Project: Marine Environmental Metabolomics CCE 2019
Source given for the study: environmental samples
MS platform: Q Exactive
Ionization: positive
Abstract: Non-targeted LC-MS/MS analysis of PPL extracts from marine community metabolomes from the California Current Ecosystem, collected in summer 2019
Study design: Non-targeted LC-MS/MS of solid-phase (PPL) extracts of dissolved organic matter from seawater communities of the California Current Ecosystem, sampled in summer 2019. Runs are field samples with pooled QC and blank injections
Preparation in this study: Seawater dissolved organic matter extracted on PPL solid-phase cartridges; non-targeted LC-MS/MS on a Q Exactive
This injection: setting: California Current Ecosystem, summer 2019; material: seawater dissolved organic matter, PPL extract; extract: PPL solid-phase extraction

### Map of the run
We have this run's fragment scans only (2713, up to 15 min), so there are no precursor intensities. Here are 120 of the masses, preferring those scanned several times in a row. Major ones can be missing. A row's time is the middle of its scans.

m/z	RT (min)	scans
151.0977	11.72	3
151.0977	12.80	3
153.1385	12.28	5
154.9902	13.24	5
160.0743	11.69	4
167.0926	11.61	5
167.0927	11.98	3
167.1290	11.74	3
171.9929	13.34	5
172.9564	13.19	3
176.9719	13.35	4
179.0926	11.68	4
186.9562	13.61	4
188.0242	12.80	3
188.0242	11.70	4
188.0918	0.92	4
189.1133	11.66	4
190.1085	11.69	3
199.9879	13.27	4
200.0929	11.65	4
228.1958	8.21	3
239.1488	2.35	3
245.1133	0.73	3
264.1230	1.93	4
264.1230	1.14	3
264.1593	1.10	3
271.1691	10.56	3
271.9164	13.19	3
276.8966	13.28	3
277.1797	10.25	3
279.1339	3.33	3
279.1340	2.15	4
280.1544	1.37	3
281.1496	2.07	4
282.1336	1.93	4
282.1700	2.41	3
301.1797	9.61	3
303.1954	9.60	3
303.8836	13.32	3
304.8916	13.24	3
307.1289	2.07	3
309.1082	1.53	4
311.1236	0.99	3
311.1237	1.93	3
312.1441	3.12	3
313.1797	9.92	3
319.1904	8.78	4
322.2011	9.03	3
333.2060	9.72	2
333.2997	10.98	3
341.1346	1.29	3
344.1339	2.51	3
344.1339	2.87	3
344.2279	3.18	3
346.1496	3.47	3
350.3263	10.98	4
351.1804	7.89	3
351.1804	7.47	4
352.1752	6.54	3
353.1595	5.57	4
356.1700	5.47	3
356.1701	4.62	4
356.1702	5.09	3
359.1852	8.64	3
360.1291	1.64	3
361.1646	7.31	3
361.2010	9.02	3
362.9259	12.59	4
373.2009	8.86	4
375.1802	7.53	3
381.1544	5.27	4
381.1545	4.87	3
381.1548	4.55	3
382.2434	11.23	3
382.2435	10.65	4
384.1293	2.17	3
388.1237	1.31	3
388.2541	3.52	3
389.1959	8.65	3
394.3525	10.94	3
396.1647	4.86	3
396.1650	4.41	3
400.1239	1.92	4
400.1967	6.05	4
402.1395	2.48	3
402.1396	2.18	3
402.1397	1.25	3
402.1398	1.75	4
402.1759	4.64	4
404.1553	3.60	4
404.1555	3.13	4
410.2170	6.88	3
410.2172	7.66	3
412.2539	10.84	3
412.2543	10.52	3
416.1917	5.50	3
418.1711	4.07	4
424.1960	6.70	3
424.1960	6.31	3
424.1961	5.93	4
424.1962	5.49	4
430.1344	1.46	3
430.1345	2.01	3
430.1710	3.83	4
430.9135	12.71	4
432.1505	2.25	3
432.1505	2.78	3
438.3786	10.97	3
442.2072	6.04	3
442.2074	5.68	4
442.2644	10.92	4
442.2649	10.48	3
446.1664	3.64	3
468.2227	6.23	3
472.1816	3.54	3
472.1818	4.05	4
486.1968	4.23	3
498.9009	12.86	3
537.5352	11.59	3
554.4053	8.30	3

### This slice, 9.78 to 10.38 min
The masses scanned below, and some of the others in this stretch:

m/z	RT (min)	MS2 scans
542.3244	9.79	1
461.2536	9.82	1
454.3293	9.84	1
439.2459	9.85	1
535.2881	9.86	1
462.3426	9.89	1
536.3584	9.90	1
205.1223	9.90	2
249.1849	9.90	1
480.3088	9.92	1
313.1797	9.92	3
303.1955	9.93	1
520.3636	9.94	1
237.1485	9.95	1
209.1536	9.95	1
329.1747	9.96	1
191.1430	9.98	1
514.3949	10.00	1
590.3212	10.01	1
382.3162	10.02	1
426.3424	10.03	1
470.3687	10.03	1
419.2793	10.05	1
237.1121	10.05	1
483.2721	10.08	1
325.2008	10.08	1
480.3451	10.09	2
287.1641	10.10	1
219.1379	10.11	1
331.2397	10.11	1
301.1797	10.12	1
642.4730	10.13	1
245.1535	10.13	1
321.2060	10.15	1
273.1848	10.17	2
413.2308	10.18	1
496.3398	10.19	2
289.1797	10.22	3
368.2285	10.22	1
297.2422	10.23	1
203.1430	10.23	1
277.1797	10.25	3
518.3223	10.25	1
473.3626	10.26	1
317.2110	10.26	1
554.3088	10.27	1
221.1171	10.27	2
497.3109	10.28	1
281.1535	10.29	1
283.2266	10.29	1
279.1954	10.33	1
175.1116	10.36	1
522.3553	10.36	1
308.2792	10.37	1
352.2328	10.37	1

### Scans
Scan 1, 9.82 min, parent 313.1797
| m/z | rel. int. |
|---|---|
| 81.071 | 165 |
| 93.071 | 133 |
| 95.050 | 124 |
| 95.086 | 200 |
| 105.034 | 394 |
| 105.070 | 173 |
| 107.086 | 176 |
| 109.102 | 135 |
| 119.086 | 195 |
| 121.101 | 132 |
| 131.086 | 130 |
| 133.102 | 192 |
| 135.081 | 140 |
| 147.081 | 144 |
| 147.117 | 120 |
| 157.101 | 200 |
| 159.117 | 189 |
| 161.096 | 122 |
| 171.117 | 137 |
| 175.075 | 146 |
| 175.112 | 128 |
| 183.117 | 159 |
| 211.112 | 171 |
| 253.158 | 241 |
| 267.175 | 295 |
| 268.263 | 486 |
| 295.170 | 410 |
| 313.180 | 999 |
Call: Ion formula C20H25O3+; adduct and structure open. Confidence 1.00.
Annotated peaks: 81.071 = C6H9+; 93.071 = C7H9+; 95.050 = C6H7O+; 95.086 = C7H11+; 105.034 = C7H5O+; 105.070 = C8H9+; 107.086 = C8H11+; 109.102 = C8H13+; 119.086 = C9H11+; 121.101 = C9H13+; 131.086 = C10H11+; 135.081 = C9H11O+; 147.081 = C10H11O+; 147.117 = C11H15+; 159.117 = C12H15+; 161.096 = C11H13O+; 171.117 = C13H15+; 175.075 = C11H11O2+; 175.112 = C12H15O+; 183.117 = C14H15+; 211.112 = C15H15O+; 267.175 = C19H23O+ (CH2O2 lost); 295.170 = C20H23O2+ (H2O lost); 313.180 = precursor

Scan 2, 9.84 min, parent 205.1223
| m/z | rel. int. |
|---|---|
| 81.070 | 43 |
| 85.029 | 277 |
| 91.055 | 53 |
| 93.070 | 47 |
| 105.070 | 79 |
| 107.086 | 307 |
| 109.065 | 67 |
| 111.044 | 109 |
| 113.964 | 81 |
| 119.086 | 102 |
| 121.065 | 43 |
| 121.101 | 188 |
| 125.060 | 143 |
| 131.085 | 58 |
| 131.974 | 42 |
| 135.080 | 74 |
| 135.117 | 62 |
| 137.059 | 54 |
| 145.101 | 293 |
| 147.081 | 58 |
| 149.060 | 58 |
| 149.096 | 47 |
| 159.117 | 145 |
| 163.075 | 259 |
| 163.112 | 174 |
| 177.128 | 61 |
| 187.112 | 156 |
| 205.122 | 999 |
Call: Ion formula C13H17O2+; adduct and structure open. Confidence 1.00.
Annotated peaks: 81.070 = C6H9+; 85.029 = C4H5O2+; 91.055 = C7H7+; 93.070 = C7H9+; 105.070 = C8H9+; 107.086 = C8H11+ (C5H6O2 lost); 109.065 = C7H9O+ (C6H8O lost); 111.044 = C6H7O2+ (C7H10 lost); 119.086 = C9H11+ (C4H6O2 lost); 121.065 = C8H9O+ (C5H8O lost); 121.101 = C9H13+ (C4H4O2 lost); 125.060 = C7H9O2+ (C6H8 lost); 131.085 = C10H11+ (C3H6O2 lost); 135.080 = C9H11O+ (C4H6O lost); 135.117 = C10H15+ (C3H2O2 lost); 137.059 = C8H9O2+ (C5H8 lost); 147.081 = C10H11O+ (C3H6O lost); 149.060 = C9H9O2+ (C4H8 lost); 149.096 = C10H13O+ (C3H4O lost); 159.117 = C12H15+ (CH2O2 lost); 163.075 = C10H11O2+ (C3H6 lost); 163.112 = C11H15O+ (C2H2O lost); 177.128 = C12H17O+ (CO lost); 187.112 = C13H15O+ (H2O lost); 205.122 = precursor

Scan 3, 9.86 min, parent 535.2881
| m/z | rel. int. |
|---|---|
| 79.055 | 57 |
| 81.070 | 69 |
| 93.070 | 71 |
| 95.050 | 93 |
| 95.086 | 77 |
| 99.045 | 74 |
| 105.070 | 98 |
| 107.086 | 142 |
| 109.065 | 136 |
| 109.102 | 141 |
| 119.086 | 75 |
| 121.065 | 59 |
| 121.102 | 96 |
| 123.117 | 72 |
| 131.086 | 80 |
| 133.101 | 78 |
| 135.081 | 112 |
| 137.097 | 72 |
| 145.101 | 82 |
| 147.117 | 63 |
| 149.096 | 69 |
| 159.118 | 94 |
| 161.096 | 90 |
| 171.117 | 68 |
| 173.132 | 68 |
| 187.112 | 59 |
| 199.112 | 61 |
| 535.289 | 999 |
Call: C27H44NaO9+; most likely C27H44O9 as [M+Na]+. No structure assigned. Another ion of the same compound would help confirm this. Confidence 0.88.
Annotated peaks: 79.055 = C6H7+; 81.070 = C6H9+; 93.070 = C7H9+; 95.050 = C6H7O+; 95.086 = C7H11+; 99.045 = C5H7O2+; 105.070 = C8H9+; 107.086 = C8H11+; 109.065 = C7H9O+; 109.102 = C8H13+; 119.086 = C9H11+; 121.065 = C8H9O+; 121.102 = C9H13+; 123.117 = C9H15+; 131.086 = C10H11+; 135.081 = C9H11O+; 137.097 = C9H13O+; 147.117 = C11H15+; 149.096 = C10H13O+; 159.118 = C12H15+; 161.096 = C11H13O+; 171.117 = C13H15+; 173.132 = C13H17+; 187.112 = C13H15O+; 199.112 = C14H15O+; 535.289 = precursor

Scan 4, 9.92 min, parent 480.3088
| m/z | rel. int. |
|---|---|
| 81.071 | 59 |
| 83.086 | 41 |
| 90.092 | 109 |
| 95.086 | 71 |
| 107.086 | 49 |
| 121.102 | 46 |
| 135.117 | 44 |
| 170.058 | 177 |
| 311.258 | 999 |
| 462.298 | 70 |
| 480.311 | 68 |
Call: C23H47NO7P+; most likely C23H46NO7P as [M+H]+. No structure assigned.

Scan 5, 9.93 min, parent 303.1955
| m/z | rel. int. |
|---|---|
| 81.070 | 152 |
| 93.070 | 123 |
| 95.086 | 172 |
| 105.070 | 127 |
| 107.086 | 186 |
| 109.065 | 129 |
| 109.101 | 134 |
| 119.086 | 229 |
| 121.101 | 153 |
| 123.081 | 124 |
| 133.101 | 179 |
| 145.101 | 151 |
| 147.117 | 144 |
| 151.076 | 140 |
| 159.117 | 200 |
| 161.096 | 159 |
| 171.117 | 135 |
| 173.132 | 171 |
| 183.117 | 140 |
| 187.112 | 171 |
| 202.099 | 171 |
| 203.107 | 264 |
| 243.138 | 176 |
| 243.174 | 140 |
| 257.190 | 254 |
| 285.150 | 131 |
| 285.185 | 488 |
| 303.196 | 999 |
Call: Ion formula C19H27O3+; adduct and structure open. Confidence 1.00.
Annotated peaks: 81.070 = C6H9+; 93.070 = C7H9+; 95.086 = C7H11+; 105.070 = C8H9+; 107.086 = C8H11+; 109.065 = C7H9O+; 109.101 = C8H13+; 119.086 = C9H11+; 121.101 = C9H13+; 123.081 = C8H11O+; 147.117 = C11H15+; 151.076 = C9H11O2+; 159.117 = C12H15+; 161.096 = C11H13O+; 171.117 = C13H15+; 173.132 = C13H17+; 183.117 = C14H15+; 187.112 = C13H15O+; 202.099 = C13H14O2+•; 203.107 = C13H15O2+; 243.138 = C16H19O2+ (C3H8O lost); 243.174 = C17H23O+ (C2H4O2 lost); 257.190 = C18H25O+ (CH2O2 lost); 285.185 = C19H25O2+ (H2O lost); 303.196 = precursor

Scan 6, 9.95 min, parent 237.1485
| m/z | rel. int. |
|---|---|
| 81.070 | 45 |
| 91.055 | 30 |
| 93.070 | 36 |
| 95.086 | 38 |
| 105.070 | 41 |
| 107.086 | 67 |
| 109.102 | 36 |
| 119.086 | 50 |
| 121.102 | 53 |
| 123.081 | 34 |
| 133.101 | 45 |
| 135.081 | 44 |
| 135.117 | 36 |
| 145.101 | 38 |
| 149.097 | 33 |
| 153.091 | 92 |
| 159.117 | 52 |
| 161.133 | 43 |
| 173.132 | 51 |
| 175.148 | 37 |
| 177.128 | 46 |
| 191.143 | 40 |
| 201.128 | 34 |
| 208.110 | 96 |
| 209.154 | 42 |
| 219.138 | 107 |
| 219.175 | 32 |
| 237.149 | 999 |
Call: Ion formula C14H21O3+; adduct and structure open. Confidence 1.00.
Annotated peaks: 81.070 = C6H9+; 91.055 = C7H7+; 93.070 = C7H9+; 95.086 = C7H11+; 105.070 = C8H9+; 107.086 = C8H11+; 109.102 = C8H13+; 119.086 = C9H11+; 121.102 = C9H13+; 123.081 = C8H11O+; 135.081 = C9H11O+; 135.117 = C10H15+; 149.097 = C10H13O+ (C4H8O2 lost); 153.091 = C9H13O2+ (C5H8O lost); 159.117 = C12H15+ (C2H6O3 lost); 161.133 = C12H17+ (C2H4O3 lost); 173.132 = C13H17+ (CH2O2 + H2O lost); 175.148 = C13H19+ (CH2O3 lost); 177.128 = C12H17O+ (C2H4O2 lost); 191.143 = C13H19O+ (CH2O2 lost); 201.128 = C14H17O+ (2 H2O lost); 208.110 = C12H16O3+•; 209.154 = C13H21O2+ (CO lost); 219.138 = C14H19O2+ (H2O lost); 237.149 = precursor

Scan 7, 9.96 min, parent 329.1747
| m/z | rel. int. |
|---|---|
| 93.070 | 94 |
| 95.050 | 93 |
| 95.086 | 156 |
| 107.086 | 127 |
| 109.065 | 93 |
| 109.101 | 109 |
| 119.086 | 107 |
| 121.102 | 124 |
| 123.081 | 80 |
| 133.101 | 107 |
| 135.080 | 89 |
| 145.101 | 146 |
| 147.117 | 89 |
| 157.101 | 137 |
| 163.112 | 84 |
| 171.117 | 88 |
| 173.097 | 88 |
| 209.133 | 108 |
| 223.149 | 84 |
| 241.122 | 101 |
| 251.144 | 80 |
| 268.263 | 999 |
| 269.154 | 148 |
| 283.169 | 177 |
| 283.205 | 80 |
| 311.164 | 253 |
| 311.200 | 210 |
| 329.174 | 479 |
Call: Ion formula C20H25O4+; adduct and structure open.

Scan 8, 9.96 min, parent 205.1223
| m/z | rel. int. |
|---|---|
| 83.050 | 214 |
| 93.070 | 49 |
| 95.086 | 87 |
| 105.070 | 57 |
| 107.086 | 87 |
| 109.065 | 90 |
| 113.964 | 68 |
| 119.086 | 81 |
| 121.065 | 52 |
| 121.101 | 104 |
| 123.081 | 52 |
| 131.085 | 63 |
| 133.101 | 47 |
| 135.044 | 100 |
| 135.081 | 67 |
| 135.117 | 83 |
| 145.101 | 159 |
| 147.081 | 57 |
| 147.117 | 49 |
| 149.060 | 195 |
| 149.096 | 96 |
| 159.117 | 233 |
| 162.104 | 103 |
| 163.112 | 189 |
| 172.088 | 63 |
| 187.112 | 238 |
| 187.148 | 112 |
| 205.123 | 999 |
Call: Ion formula C13H17O2+; adduct and structure open. Confidence 0.99.
Annotated peaks: 83.050 = C5H7O+; 93.070 = C7H9+; 95.086 = C7H11+; 105.070 = C8H9+; 107.086 = C8H11+ (C5H6O2 lost); 109.065 = C7H9O+ (C6H8O lost); 119.086 = C9H11+ (C4H6O2 lost); 121.065 = C8H9O+ (C5H8O lost); 121.101 = C9H13+ (C4H4O2 lost); 123.081 = C8H11O+ (C5H6O lost); 131.085 = C10H11+ (C3H6O2 lost); 135.044 = C8H7O2+ (C5H10 lost); 135.081 = C9H11O+ (C4H6O lost); 135.117 = C10H15+ (C3H2O2 lost); 147.081 = C10H11O+ (C3H6O lost); 147.117 = C11H15+ (C2H2O2 lost); 149.060 = C9H9O2+ (C4H8 lost); 149.096 = C10H13O+ (C3H4O lost); 159.117 = C12H15+ (CH2O2 lost); 162.104 = C11H14O+•; 163.112 = C11H15O+ (C2H2O lost); 172.088 = C12H12O+•; 187.112 = C13H15O+ (H2O lost); 205.123 = precursor

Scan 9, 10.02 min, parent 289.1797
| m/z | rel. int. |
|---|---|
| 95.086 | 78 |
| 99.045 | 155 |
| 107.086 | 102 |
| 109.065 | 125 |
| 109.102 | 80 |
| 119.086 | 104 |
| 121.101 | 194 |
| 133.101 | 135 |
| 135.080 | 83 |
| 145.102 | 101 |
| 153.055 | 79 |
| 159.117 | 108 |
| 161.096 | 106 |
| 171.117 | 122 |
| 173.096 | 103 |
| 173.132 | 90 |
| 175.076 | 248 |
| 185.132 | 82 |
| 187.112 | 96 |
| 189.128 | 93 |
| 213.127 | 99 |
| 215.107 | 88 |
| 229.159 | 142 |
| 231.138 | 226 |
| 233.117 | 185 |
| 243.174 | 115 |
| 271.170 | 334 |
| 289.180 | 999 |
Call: Ion formula C18H25O3+; adduct and structure open. Confidence 1.00. Likely class: Prenol lipids.
Possible structures for C18H24O3 [M+H]+ (probability): CC(=O)C=CC=C(C)C=CC1=C(C)C(=O)C(O)CC1(C)C, p=0.11; none of these, p=0.89
Annotated peaks: 95.086 = C7H11+; 99.045 = C5H7O2+; 107.086 = C8H11+; 109.065 = C7H9O+; 109.102 = C8H13+; 119.086 = C9H11+; 121.101 = C9H13+; 135.080 = C9H11O+; 153.055 = C8H9O3+; 159.117 = C12H15+; 161.096 = C11H13O+; 171.117 = C13H15+; 173.096 = C12H13O+; 173.132 = C13H17+; 175.076 = C11H11O2+; 185.132 = C14H17+; 187.112 = C13H15O+; 189.128 = C13H17O+; 213.127 = C15H17O+ (C3H8O2 lost); 215.107 = C14H15O2+ (C4H10O lost); 229.159 = C16H21O+ (C2H4O2 lost); 231.138 = C15H19O2+ (C3H6O lost); 233.117 = C14H17O3+ (C4H8 lost); 271.170 = C18H23O2+ (H2O lost); 289.180 = precursor

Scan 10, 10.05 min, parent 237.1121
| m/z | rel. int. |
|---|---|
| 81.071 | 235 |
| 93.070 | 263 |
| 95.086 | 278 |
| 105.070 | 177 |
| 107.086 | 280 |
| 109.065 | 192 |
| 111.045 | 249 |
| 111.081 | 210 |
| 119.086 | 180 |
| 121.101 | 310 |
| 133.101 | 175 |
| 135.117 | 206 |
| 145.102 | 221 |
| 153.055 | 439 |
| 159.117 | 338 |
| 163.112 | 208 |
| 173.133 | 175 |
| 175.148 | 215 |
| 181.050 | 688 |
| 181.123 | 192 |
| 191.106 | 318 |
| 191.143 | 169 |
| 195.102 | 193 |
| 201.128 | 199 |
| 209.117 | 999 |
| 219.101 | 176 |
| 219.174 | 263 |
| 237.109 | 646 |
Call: Losses from the precursor: CO to 209.117, CH2O2 to 191.106, C4H8 to 181.050, C2H2O3 to 163.112. Fragments with one fitting formula: 163.112 C11H15O+, 159.117 C12H15+, 153.055 C8H9O3+, 135.117 C10H15+, 121.101 C9H13+, 119.086 C9H11+, 111.081 C7H11O+, 111.045 C6H7O2+, 109.065 C7H9O+, 107.086 C8H11+, 105.070 C8H9+, 95.086 C7H11+, 93.070 C7H9+. No formula scored well. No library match.

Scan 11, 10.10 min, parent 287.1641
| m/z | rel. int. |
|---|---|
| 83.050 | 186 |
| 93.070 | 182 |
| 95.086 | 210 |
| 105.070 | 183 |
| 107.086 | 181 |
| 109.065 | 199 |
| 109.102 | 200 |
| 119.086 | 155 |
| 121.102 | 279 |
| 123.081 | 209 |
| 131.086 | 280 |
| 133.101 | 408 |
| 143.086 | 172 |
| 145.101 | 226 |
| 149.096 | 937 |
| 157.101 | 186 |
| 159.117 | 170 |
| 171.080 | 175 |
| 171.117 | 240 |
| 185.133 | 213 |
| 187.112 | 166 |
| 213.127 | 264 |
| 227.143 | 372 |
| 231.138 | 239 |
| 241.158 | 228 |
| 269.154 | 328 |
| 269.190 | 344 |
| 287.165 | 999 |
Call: Ion formula C18H23O3+; adduct and structure open. Confidence 1.00.
Annotated peaks: 83.050 = C5H7O+; 93.070 = C7H9+; 95.086 = C7H11+; 105.070 = C8H9+; 107.086 = C8H11+; 109.065 = C7H9O+; 109.102 = C8H13+; 119.086 = C9H11+; 121.102 = C9H13+; 123.081 = C8H11O+; 131.086 = C10H11+; 143.086 = C11H11+; 149.096 = C10H13O+; 159.117 = C12H15+; 171.080 = C12H11O+; 171.117 = C13H15+; 185.133 = C14H17+; 187.112 = C13H15O+; 227.143 = C16H19O+ (C2H4O2 lost); 231.138 = C15H19O2+ (C3H4O lost); 269.154 = C18H21O2+ (H2O lost); 287.165 = precursor

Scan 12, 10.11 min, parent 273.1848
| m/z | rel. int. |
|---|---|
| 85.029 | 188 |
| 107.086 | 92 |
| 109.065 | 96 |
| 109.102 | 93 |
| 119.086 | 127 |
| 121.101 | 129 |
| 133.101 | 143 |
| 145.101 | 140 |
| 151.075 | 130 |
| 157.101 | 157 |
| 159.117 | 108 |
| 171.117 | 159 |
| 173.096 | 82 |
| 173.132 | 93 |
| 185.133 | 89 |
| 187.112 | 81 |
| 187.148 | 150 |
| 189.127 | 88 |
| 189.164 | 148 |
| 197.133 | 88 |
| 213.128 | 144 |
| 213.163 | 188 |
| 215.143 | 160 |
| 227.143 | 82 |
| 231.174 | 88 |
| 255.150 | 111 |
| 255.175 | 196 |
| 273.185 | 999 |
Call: Ion formula C18H25O2+; adduct and structure open. Confidence 0.99.
Annotated peaks: 85.029 = C4H5O2+; 107.086 = C8H11+; 109.065 = C7H9O+; 109.102 = C8H13+; 119.086 = C9H11+; 121.101 = C9H13+; 151.075 = C9H11O2+; 159.117 = C12H15+; 171.117 = C13H15+; 173.132 = C13H17+; 185.133 = C14H17+ (C4H8O2 lost); 187.112 = C13H15O+ (C5H10O lost); 187.148 = C14H19+ (C4H6O2 lost); 189.127 = C13H17O+ (C5H8O lost); 189.164 = C14H21+ (C4H4O2 lost); 197.133 = C15H17+ (C3H8O2 lost); 213.128 = C15H17O+ (C3H8O lost); 215.143 = C15H19O+ (C3H6O lost); 227.143 = C16H19O+ (C2H6O lost); 231.174 = C16H23O+ (C2H2O lost); 255.175 = C18H23O+ (H2O lost); 273.185 = precursor

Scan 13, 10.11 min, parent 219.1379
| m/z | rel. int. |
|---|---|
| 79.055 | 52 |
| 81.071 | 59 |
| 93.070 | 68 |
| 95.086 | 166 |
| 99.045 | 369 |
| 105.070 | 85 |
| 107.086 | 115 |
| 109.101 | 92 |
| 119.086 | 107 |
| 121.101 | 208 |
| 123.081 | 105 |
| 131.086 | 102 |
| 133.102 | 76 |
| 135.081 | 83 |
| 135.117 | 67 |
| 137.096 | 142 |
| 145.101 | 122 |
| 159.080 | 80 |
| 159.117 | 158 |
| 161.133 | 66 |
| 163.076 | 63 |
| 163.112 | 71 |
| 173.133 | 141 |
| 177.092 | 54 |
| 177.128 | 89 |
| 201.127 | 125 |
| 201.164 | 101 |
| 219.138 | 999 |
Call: Ion formula C14H19O2+; adduct and structure open. Confidence 1.00.
Annotated peaks: 79.055 = C6H7+; 81.071 = C6H9+; 93.070 = C7H9+; 95.086 = C7H11+; 99.045 = C5H7O2+; 105.070 = C8H9+; 107.086 = C8H11+; 109.101 = C8H13+; 119.086 = C9H11+; 121.101 = C9H13+ (C5H6O2 lost); 123.081 = C8H11O+ (C6H8O lost); 131.086 = C10H11+ (C4H8O2 lost); 135.081 = C9H11O+ (C5H8O lost); 135.117 = C10H15+ (C4H4O2 lost); 137.096 = C9H13O+ (C5H6O lost); 159.080 = C11H11O+ (C3H8O lost); 159.117 = C12H15+ (C2H4O2 lost); 161.133 = C12H17+ (C2H2O2 lost); 163.076 = C10H11O2+ (C4H8 lost); 163.112 = C11H15O+ (C3H4O lost); 173.133 = C13H17+ (CH2O2 lost); 177.092 = C11H13O2+ (C3H6 lost); 177.128 = C12H17O+ (C2H2O lost); 201.127 = C14H17O+ (H2O lost); 219.138 = precursor

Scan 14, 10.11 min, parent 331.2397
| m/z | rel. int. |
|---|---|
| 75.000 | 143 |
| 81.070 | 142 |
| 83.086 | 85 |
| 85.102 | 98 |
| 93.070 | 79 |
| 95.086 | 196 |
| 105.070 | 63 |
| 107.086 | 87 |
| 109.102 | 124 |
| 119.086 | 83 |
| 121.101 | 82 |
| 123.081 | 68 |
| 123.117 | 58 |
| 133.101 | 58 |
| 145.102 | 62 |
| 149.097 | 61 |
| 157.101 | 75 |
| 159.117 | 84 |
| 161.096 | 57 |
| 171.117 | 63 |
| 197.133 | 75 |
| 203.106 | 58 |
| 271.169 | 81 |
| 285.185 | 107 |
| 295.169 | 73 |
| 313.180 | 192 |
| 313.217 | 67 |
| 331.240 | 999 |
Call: Fragments with one fitting formula: 171.117 C13H15+, 161.096 C11H13O+, 159.117 C12H15+, 149.097 C10H13O+, 123.081 C8H11O+, 121.101 C9H13+, 119.086 C9H11+, 109.102 C8H13+, 107.086 C8H11+, 105.070 C8H9+, 95.086 C7H11+, 93.070 C7H9+, 85.102 C6H13+, 83.086 C6H11+, 81.070 C6H9+. No formula scored well. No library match.

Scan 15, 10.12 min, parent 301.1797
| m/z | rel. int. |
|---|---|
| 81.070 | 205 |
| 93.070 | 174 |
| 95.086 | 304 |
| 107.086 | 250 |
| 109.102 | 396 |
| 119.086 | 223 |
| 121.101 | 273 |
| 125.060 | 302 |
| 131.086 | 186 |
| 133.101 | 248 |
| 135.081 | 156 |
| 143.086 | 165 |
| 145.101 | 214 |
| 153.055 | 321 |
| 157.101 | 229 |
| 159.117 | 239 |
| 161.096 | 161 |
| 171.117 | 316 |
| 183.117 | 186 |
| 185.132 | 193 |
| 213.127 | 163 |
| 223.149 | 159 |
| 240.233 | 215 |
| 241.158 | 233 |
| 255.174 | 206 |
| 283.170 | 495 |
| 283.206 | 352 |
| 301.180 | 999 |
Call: Ion formula C19H25O3+; adduct and structure open. Confidence 1.00.
Annotated peaks: 81.070 = C6H9+; 93.070 = C7H9+; 95.086 = C7H11+; 107.086 = C8H11+; 109.102 = C8H13+; 119.086 = C9H11+; 121.101 = C9H13+; 125.060 = C7H9O2+; 131.086 = C10H11+; 135.081 = C9H11O+; 143.086 = C11H11+; 153.055 = C8H9O3+; 159.117 = C12H15+; 161.096 = C11H13O+; 171.117 = C13H15+; 183.117 = C14H15+; 185.132 = C14H17+; 213.127 = C15H17O+ (C4H8O2 lost); 223.149 = C17H19+ (C2H6O3 lost); 283.170 = C19H23O2+ (H2O lost); 301.180 = precursor

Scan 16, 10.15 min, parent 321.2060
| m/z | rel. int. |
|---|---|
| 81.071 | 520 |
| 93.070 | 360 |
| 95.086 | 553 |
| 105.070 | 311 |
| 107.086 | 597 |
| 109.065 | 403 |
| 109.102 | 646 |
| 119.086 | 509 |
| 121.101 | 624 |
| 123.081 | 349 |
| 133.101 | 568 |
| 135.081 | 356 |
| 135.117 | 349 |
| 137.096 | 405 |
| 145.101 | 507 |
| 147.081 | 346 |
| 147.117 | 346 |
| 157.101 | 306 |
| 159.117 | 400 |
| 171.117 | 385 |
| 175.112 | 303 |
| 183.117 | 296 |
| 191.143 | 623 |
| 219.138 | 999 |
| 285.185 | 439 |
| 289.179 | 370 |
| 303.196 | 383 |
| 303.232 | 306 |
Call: Losses from the precursor: H2O to 303.196, 2 H2O to 285.185. Fragments with one fitting formula: 171.117 C13H15+, 147.117 C11H15+, 137.096 C9H13O+, 135.117 C10H15+, 135.081 C9H11O+, 123.081 C8H11O+, 121.101 C9H13+, 119.086 C9H11+, 109.102 C8H13+, 109.065 C7H9O+, 107.086 C8H11+, 105.070 C8H9+, 95.086 C7H11+, 93.070 C7H9+, 81.071 C6H9+. No formula scored well. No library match.

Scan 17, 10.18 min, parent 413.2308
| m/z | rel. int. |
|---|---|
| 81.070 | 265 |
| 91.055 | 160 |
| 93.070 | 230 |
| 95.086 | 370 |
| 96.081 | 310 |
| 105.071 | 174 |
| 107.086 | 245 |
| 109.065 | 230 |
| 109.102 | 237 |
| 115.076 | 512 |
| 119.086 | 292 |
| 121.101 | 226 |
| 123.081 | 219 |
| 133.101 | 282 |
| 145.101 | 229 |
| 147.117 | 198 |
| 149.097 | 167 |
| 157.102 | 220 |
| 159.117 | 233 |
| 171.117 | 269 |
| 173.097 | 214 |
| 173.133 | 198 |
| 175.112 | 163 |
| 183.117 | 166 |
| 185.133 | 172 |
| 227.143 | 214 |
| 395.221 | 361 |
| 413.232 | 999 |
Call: Ion formula probably C25H33O5+. Another ion of the same compound would help confirm this. Confidence 0.55.
Annotated peaks: 81.070 = C6H9+; 91.055 = C7H7+; 93.070 = C7H9+; 95.086 = C7H11+; 105.071 = C8H9+; 107.086 = C8H11+; 109.065 = C7H9O+; 109.102 = C8H13+; 115.076 = C6H11O2+; 119.086 = C9H11+; 121.101 = C9H13+; 123.081 = C8H11O+; 147.117 = C11H15+; 149.097 = C10H13O+; 159.117 = C12H15+; 171.117 = C13H15+; 173.097 = C12H13O+; 173.133 = C13H17+; 175.112 = C12H15O+; 183.117 = C14H15+; 185.133 = C14H17+; 227.143 = C16H19O+; 413.232 = precursor

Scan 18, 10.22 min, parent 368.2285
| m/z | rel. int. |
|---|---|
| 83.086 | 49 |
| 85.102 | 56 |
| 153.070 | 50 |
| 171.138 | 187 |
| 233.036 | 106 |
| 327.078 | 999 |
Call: Ion formula probably C16H34NO8+. A better scan would help confirm this. Some main peaks are unassigned, so the spectrum may be mixed.

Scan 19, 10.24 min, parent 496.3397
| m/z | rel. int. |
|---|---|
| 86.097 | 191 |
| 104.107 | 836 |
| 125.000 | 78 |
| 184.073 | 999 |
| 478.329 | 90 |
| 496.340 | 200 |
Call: Level 3: LPC 16:0 | C24H50NO7P | [M+H]+. Branching and the place of the chain on the backbone are not determined.
Annotated peaks: 86.097 = C5H12N+; 104.107 = C5H14NO+; 125.000 = C2H6O4P+; 184.073 = C5H15NO4P+; 496.340 = precursor

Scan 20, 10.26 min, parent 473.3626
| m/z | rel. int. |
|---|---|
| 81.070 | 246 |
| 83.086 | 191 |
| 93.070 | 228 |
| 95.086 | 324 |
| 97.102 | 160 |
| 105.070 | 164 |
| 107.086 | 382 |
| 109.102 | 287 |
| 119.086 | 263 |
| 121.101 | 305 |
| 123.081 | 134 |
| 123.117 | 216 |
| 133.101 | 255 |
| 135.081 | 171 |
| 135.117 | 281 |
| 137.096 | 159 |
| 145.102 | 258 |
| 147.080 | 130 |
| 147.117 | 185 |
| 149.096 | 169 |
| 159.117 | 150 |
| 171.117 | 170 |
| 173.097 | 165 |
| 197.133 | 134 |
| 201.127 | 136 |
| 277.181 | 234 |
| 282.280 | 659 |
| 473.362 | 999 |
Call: Ion formula C30H49O4+; adduct and structure open. Confidence 0.99.
Annotated peaks: 81.070 = C6H9+; 83.086 = C6H11+; 93.070 = C7H9+; 95.086 = C7H11+; 97.102 = C7H13+; 105.070 = C8H9+; 107.086 = C8H11+; 109.102 = C8H13+; 119.086 = C9H11+; 121.101 = C9H13+; 123.081 = C8H11O+; 123.117 = C9H15+; 135.081 = C9H11O+; 135.117 = C10H15+; 137.096 = C9H13O+; 147.080 = C10H11O+; 147.117 = C11H15+; 149.096 = C10H13O+; 159.117 = C12H15+; 171.117 = C13H15+; 173.097 = C12H13O+; 197.133 = C15H17+; 277.181 = C17H25O3+; 473.362 = precursor

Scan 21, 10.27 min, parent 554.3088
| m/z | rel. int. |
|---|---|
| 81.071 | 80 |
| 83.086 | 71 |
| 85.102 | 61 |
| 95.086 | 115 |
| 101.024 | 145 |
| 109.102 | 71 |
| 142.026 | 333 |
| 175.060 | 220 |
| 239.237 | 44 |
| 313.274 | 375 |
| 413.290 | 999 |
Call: Likely the lipid PE 20:1;O2 (C25H48NO10P, [M+H]+). Confidence 0.81.
Annotated peaks: 81.071 = C6H9+; 83.086 = C6H11+; 85.102 = C6H13+; 95.086 = C7H11+; 101.024 = C4H5O3+; 109.102 = C8H13+; 142.026 = C2H9NO4P+; 175.060 = C7H11O5+; 413.290 = C23H41O6+

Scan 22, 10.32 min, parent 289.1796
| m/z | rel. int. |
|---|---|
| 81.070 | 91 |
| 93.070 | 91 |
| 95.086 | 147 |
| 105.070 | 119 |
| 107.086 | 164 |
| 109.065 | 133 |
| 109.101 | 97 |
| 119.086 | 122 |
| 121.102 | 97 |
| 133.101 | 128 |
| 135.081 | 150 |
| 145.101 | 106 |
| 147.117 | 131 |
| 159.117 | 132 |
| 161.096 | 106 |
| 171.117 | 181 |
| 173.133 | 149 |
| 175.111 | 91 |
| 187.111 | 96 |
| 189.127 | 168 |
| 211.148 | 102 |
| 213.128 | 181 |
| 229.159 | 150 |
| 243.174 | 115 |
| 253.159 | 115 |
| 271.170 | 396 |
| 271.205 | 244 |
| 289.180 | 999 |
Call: Ion formula C18H25O3+; adduct and structure open. Confidence 0.99.
Possible structures for C18H24O3 [M+H]+ (probability): CC(=O)C=CC=C(C)C=CC1=C(C)C(=O)C(O)CC1(C)C, p=0.40; CC12CCC3C(CCC4=CC(=O)CC43C)C1CCC(=O)O2, p=0.05; none of these, p=0.55
Annotated peaks: 81.070 = C6H9+; 93.070 = C7H9+; 95.086 = C7H11+; 105.070 = C8H9+; 107.086 = C8H11+; 109.065 = C7H9O+; 109.101 = C8H13+; 119.086 = C9H11+; 121.102 = C9H13+; 135.081 = C9H11O+; 147.117 = C11H15+; 159.117 = C12H15+; 161.096 = C11H13O+; 171.117 = C13H15+; 173.133 = C13H17+; 175.111 = C12H15O+; 189.127 = C13H17O+; 213.128 = C15H17O+ (C3H8O2 lost); 229.159 = C16H21O+ (C2H4O2 lost); 243.174 = C17H23O+ (CH2O2 lost); 253.159 = C18H21O+ (2 H2O lost); 271.170 = C18H23O2+ (H2O lost); 289.180 = precursor

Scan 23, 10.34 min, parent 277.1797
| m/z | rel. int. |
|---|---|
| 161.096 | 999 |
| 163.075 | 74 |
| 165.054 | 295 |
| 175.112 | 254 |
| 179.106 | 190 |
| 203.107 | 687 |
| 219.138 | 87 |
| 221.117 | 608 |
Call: Ion formula C17H25O3+; adduct and structure open. Confidence 1.00.
Possible structures for C17H24O3 [M+H]+ (probability): CC(C)(C)C1=CC(=CC(=O)CO)C=C(C(C)(C)C)C1=O, p=0.10; none of these, p=0.90
Annotated peaks: 161.096 = C11H13O+; 163.075 = C10H11O2+; 165.054 = C9H9O3+; 175.112 = C12H15O+; 179.106 = C11H15O2+ (C6H10O lost); 203.107 = C13H15O2+ (C4H10O lost)

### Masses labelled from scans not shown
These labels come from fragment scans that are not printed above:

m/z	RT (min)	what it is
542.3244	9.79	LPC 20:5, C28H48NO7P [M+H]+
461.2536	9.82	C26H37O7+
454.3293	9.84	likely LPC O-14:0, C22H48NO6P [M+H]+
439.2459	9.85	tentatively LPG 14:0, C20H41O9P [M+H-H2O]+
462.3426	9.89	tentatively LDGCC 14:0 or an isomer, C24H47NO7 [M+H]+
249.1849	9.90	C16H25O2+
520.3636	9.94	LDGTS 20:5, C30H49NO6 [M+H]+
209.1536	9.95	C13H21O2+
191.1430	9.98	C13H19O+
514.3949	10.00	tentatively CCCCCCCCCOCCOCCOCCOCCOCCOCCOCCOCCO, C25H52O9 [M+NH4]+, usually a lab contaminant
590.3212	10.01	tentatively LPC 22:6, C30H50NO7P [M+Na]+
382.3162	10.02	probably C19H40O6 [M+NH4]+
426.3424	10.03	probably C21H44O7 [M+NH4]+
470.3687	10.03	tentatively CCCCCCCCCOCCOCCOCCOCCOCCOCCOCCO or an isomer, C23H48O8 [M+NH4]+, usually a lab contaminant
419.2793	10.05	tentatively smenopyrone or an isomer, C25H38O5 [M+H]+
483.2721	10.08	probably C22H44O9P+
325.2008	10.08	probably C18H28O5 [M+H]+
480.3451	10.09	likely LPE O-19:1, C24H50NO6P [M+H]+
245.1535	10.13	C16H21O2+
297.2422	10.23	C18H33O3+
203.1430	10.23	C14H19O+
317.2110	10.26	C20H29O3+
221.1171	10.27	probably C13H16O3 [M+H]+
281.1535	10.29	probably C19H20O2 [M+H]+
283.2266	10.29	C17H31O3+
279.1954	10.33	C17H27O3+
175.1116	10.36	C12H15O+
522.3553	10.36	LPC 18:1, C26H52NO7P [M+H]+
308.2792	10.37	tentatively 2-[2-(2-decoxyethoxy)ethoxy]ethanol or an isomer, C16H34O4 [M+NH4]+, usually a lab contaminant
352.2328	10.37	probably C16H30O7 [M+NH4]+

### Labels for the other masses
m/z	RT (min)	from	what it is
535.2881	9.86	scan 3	probably C27H44O9 [M+Na]+
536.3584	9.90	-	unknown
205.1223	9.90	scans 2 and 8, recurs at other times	C13H17O2+ (perhaps background, or a peak's tail)
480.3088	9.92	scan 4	probably C23H46NO7P [M+H]+
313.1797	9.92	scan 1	C20H25O3+
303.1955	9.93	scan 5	C19H27O3+
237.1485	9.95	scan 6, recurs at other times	C14H21O3+ (perhaps background, or a peak's tail)
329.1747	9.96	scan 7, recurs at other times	probably C20H25O4+ (perhaps background, or a peak's tail)
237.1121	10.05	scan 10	unknown
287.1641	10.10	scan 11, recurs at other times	C18H23O3+ (perhaps background, or a peak's tail)
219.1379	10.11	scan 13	C14H19O2+
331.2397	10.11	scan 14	unknown
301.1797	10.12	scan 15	C19H25O3+
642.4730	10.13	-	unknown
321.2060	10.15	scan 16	unknown
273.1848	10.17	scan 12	C18H25O2+
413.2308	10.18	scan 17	tentatively C25H33O5+
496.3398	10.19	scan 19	LPC 16:0, C24H50NO7P [M+H]+
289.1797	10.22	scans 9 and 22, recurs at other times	C18H25O3+ (perhaps background, or a peak's tail)
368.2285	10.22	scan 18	tentatively C16H34NO8+ (the spectrum may be mixed)
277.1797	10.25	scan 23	C17H25O3+
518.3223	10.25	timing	probably [M+Na]+ of the molecule that gives 496.3398 (LPC 16:0)
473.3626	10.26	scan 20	C30H49O4+
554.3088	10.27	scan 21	likely PE 20:1;O2, C25H48NO10P [M+H]+
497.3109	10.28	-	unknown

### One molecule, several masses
- At 10.19 min, 2 masses probably come from one molecule, LPC 16:0 (C24H50NO7P): 496.3398 [M+H]+ and 518.3223 [M+Na]+.